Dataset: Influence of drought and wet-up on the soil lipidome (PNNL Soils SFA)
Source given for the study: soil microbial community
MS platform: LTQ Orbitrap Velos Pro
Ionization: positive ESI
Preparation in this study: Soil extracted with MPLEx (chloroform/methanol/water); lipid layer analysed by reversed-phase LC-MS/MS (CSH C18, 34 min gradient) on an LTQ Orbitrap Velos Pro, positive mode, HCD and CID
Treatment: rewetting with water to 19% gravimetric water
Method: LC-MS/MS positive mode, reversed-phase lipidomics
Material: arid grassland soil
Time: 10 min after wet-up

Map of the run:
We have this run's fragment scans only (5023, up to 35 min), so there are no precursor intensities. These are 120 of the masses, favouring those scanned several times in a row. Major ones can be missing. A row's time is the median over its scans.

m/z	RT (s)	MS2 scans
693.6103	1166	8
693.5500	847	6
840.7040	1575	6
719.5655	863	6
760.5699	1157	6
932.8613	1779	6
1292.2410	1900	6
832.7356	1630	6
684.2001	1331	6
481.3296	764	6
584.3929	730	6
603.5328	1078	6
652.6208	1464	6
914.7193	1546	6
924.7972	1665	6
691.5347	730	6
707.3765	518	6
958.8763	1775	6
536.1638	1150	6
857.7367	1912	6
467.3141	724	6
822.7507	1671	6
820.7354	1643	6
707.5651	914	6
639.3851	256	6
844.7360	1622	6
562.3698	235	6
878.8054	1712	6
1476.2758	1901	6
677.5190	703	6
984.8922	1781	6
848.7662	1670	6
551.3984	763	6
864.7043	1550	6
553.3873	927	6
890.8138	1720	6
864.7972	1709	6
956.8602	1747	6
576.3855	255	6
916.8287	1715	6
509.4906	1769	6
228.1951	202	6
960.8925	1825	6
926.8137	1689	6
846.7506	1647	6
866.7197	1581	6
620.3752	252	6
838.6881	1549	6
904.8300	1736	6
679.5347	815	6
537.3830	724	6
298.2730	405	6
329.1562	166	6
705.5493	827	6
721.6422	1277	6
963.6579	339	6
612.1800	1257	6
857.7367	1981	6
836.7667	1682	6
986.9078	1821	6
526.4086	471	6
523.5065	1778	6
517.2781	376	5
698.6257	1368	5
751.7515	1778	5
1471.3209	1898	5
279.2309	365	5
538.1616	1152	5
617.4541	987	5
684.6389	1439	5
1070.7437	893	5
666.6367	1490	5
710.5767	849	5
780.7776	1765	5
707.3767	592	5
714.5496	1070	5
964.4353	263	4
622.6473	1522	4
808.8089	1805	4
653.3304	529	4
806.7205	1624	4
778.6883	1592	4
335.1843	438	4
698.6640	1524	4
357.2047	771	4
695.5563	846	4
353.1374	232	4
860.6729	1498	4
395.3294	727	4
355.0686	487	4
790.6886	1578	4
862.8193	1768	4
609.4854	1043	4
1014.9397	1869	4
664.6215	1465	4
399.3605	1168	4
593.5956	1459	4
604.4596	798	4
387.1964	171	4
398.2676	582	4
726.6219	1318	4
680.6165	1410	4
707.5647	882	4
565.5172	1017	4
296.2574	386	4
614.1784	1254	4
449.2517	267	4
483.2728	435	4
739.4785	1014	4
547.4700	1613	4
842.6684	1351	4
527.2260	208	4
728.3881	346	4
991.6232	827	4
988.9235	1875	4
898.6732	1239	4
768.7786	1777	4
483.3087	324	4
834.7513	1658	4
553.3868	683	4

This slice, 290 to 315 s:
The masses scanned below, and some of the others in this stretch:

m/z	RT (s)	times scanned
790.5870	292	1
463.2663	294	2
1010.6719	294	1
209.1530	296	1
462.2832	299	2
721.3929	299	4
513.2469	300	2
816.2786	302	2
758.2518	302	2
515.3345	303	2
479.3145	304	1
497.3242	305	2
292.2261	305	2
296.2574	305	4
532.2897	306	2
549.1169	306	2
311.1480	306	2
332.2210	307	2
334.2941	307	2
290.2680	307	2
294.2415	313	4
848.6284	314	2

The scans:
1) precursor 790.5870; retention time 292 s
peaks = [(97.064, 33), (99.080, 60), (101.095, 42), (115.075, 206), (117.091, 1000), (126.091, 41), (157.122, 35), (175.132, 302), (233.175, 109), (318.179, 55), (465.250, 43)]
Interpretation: [M+NH4]+ of C39H80O14, probably CC(O)COC(C)COC(C)COC(C)COC(C)COC(C)COC(C)COC(C)COC(C)COC(C)COC(C)COC(C)COC(C)CO. Class: Organooxygen compounds.
Candidates for C39H80O14 [M+NH4]+, with the chance of each: 0.74 CC(O)COC(C)COC(C)COC(C)COC(C)COC(C)COC(C)COC(C)COC(C)COC(C)COC(C)COC(C)COC(C)CO; 0.26 none of these
Fragment ions: 99.080: C6H11O+; 101.095: C6H13O+; 115.075: C6H11O2+; 117.091: C6H13O2+; 175.132: C9H19O3+; 233.175: C12H25O4+

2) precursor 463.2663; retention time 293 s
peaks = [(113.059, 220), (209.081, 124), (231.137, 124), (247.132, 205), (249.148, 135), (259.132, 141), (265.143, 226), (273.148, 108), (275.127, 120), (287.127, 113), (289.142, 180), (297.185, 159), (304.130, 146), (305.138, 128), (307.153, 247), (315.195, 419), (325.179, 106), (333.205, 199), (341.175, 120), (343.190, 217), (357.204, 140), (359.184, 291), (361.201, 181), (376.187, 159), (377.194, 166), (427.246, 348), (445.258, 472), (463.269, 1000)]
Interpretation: The ion is C26H39O7+.
Fragment ions: 113.059: C6H9O2+; 209.081: C11H13O4+; 231.137: C15H19O2+; 247.132: C15H19O3+; 249.148: C15H21O3+; 259.132: C16H19O3+; 265.143: C15H21O4+; 273.148: C17H21O3+; 275.127: C16H19O4+; 287.127: C17H19O4+; 289.142: C17H21O4+; 297.185: C20H25O2+; 304.130: C17H20O5+•; 305.138: C17H21O5+; 307.153: C17H23O5+; 315.195: C20H27O3+; 333.205: C20H29O4+; 343.190: C21H27O4+; 357.204: C22H29O4+; 359.184: C21H27O5+; 361.201: C21H29O5+; 376.187: C21H28O6+•; 377.194: C21H29O6+ loss of C5H10O; 427.246: C26H35O5+ loss of 2 H2O; 445.258: C26H37O6+ loss of H2O; 463.269: precursor

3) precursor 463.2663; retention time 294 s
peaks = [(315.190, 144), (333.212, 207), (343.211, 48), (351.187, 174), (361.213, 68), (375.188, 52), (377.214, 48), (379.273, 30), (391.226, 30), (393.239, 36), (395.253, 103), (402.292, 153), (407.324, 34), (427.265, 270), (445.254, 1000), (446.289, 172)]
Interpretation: Best ion formula, uncertain: C26H39O7+. This scan alone may not settle the call.

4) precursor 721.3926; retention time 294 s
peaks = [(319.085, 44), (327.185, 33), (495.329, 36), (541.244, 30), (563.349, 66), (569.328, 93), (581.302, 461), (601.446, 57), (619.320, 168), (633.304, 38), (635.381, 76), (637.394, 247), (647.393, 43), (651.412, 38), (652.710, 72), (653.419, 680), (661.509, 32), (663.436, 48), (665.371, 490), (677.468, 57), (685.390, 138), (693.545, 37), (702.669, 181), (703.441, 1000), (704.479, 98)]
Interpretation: Best ion formula, uncertain: C43H53N4O6+. This scan alone may not settle the call. Much of the strong signal is not assigned to this ion.

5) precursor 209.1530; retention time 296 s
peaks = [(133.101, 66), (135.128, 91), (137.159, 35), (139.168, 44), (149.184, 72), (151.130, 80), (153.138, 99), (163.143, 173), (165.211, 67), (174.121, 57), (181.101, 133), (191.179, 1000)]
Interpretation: By mass alone: 153.138 C9H17N2+, 133.101 C10H13+.

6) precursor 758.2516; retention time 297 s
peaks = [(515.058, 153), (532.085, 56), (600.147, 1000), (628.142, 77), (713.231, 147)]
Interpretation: Ranked ion formulas (unconfirmed): C39H40N3O13+, score 0.10. Losses from the precursor: CH3NO to 713.231.

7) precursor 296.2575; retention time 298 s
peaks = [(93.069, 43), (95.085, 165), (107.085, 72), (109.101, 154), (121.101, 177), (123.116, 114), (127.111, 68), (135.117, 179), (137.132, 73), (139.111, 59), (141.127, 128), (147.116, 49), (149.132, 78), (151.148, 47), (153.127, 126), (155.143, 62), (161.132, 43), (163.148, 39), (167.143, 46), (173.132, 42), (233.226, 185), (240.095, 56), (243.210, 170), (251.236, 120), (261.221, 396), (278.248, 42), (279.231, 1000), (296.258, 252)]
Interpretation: The ion is C18H34NO2+.
Fragment ions: 93.069: C7H9+; 95.085: C7H11+; 107.085: C8H11+; 109.101: C8H13+; 121.101: C9H13+; 123.116: C9H15+; 127.111: C8H15O+; 135.117: C10H15+; 137.132: C10H17+; 139.111: C9H15O+; 141.127: C9H17O+; 147.116: C11H15+; 149.132: C11H17+; 151.148: C11H19+; 153.127: C10H17O+; 155.143: C10H19O+; 161.132: C12H17+; 167.143: C11H19O+; 233.226: C17H29+ loss of CH5NO2; 243.210: C18H27+ loss of 2 H2O + NH3; 251.236: C17H31O+ loss of CH3NO; 261.221: C18H29O+ loss of H2O + NH3; 278.248: C18H32NO+ loss of H2O; 279.231: C18H31O2+ loss of NH3; 296.258: precursor

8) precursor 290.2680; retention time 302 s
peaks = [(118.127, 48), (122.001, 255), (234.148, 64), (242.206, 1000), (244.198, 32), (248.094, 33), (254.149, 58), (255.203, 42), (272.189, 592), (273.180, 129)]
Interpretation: Best ion formula, uncertain: C16H36NO3+. This scan alone may not settle the call. Much of the strong signal is not assigned to this ion.

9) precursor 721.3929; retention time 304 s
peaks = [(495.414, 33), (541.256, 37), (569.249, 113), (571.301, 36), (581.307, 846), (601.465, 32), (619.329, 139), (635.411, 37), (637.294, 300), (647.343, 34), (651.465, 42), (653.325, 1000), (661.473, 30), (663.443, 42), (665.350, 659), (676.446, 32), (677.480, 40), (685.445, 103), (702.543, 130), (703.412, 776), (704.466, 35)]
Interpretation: Best ion formula, uncertain: C43H53N4O6+. This scan alone may not settle the call.

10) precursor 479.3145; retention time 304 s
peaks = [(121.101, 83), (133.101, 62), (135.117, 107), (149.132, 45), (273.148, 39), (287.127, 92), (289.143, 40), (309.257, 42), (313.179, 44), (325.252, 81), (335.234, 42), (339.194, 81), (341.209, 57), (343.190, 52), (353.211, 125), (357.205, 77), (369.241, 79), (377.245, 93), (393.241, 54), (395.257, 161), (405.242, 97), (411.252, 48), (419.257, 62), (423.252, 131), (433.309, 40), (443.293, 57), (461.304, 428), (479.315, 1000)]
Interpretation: The ion is C31H43O4+. This ion alone may not settle the call.
Fragment ions: 121.101: C9H13+; 133.101: C10H13+; 135.117: C10H15+; 149.132: C11H17+; 273.148: C17H21O3+; 287.127: C17H19O4+; 289.143: C17H21O4+; 309.257: C23H33+; 313.179: C20H25O3+; 325.252: C23H33O+; 339.194: C22H27O3+; 341.209: C22H29O3+; 343.190: C21H27O4+; 353.211: C23H29O3+; 357.205: C22H29O4+; 369.241: C24H33O3+; 377.245: C26H33O2+; 393.241: C26H33O3+ loss of C5H10O; 395.257: C26H35O3+ loss of C5H8O; 405.242: C27H33O3+ loss of C4H10O; 411.252: C26H35O4+ loss of C5H8; 419.257: C28H35O3+ loss of C3H8O; 423.252: C27H35O4+ loss of C4H8; 433.309: C30H41O2+ loss of CH2O2; 443.293: C31H39O2+ loss of 2 H2O; 461.304: C31H41O3+ loss of H2O; 479.315: precursor

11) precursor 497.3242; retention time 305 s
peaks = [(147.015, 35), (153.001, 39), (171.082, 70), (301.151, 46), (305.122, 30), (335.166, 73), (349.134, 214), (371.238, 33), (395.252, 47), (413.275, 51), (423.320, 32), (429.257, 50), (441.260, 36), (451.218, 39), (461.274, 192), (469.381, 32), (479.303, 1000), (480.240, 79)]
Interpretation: The ion is C31H45O5+. This scan alone may not settle the call. Much of the strong signal is not assigned to this ion.

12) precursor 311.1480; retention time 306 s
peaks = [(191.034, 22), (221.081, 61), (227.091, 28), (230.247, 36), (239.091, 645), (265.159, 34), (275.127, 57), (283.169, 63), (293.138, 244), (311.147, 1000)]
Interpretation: The ion is C16H23O6+.
Fragment ions: 221.081: C12H13O4+ loss of C4H10O2; 227.091: C11H15O5+ loss of C5H8O; 239.091: C12H15O5+ loss of C4H8O; 275.127: C16H19O4+ loss of 2 H2O; 293.138: C16H21O5+ loss of H2O; 311.147: precursor

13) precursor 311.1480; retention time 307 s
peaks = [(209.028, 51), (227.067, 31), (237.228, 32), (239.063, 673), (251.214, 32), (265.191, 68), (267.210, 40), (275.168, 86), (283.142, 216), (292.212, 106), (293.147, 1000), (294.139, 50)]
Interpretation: Best ion formula, uncertain: C16H23O6+. This scan alone may not settle the call. Much of the strong signal is not assigned to this ion.

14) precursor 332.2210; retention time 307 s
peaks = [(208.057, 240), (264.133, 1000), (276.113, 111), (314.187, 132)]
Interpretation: Best ion formula, uncertain: C20H30NO3+. Much of the strong signal is not assigned to this ion.

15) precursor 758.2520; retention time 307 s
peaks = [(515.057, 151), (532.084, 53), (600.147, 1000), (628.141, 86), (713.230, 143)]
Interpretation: Ranked ion formulas (unconfirmed): C39H40N3O13+, score 0.13. Losses from the precursor: CH3NO to 713.230.

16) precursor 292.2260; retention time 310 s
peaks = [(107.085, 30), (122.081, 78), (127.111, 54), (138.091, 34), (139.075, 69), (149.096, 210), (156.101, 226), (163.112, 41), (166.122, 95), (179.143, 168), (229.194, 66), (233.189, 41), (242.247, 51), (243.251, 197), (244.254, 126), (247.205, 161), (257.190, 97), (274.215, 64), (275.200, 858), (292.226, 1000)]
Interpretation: The ion is C18H30NO2+.
Fragment ions: 127.111: C8H15O+; 138.091: C8H12NO+; 139.075: C8H11O2+; 149.096: C10H13O+; 156.101: C8H14NO2+; 163.112: C11H15O+; 166.122: C10H16NO+; 179.143: C12H19O+; 229.194: C17H25+ loss of CH5NO2; 233.189: C16H25O+ loss of C2H5NO; 247.205: C17H27O+ loss of CH3NO; 257.190: C18H25O+ loss of H2O + NH3; 274.215: C18H28NO+ loss of H2O; 275.200: C18H27O2+ loss of NH3; 292.226: precursor

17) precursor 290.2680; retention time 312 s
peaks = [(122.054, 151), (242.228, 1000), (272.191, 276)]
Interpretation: The ion is C16H36NO3+. This scan alone may not settle the call. Much of the strong signal is not assigned to this ion.

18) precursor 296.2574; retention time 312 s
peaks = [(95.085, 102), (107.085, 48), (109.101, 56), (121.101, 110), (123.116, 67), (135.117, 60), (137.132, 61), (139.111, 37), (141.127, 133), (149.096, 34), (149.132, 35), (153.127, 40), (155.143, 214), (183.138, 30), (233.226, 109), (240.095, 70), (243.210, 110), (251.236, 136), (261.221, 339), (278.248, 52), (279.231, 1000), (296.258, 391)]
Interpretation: The ion is C18H34NO2+.
Fragment ions: 95.085: C7H11+; 107.085: C8H11+; 109.101: C8H13+; 121.101: C9H13+; 123.116: C9H15+; 135.117: C10H15+; 137.132: C10H17+; 141.127: C9H17O+; 153.127: C10H17O+; 155.143: C10H19O+; 233.226: C17H29+ loss of CH5NO2; 243.210: C18H27+ loss of 2 H2O + NH3; 251.236: C17H31O+ loss of CH3NO; 261.221: C18H29O+ loss of H2O + NH3; 278.248: C18H32NO+ loss of H2O; 279.231: C18H31O2+ loss of NH3; 296.258: precursor

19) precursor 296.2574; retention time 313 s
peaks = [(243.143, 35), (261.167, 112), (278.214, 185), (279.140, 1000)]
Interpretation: Best ion formula, uncertain: C18H34NO2+. Much of the strong signal is not assigned to this ion.

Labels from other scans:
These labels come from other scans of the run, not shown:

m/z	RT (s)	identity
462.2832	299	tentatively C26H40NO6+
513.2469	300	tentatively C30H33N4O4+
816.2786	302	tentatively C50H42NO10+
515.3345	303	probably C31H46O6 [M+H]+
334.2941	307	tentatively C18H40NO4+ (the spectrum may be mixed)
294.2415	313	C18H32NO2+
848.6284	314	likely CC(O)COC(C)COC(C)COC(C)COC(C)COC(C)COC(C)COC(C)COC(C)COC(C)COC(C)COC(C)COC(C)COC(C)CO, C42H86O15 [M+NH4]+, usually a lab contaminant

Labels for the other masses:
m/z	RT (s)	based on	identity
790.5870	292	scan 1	likely CC(O)COC(C)COC(C)COC(C)COC(C)COC(C)COC(C)COC(C)COC(C)COC(C)COC(C)COC(C)COC(C)CO, C39H80O14 [M+NH4]+, usually a lab contaminant
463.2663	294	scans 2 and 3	C26H39O7+
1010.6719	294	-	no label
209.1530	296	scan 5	no label
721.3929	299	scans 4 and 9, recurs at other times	tentatively C43H53N4O6+ (the spectrum may be mixed) (perhaps background, or a peak's tail)
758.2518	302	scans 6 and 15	no label
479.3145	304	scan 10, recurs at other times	probably C31H43O4+ (perhaps background, or a peak's tail)
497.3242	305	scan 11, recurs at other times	probably C31H45O5+ (the spectrum may be mixed) (perhaps background, or a peak's tail)
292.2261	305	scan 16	C18H30NO2+
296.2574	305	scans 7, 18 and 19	C18H34NO2+
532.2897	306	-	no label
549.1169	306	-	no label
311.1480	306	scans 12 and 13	C16H23O6+
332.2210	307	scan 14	tentatively C20H30NO3+ (the spectrum may be mixed)
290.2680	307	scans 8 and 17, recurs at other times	tentatively C16H36NO3+ (the spectrum may be mixed) (perhaps background, or a peak's tail)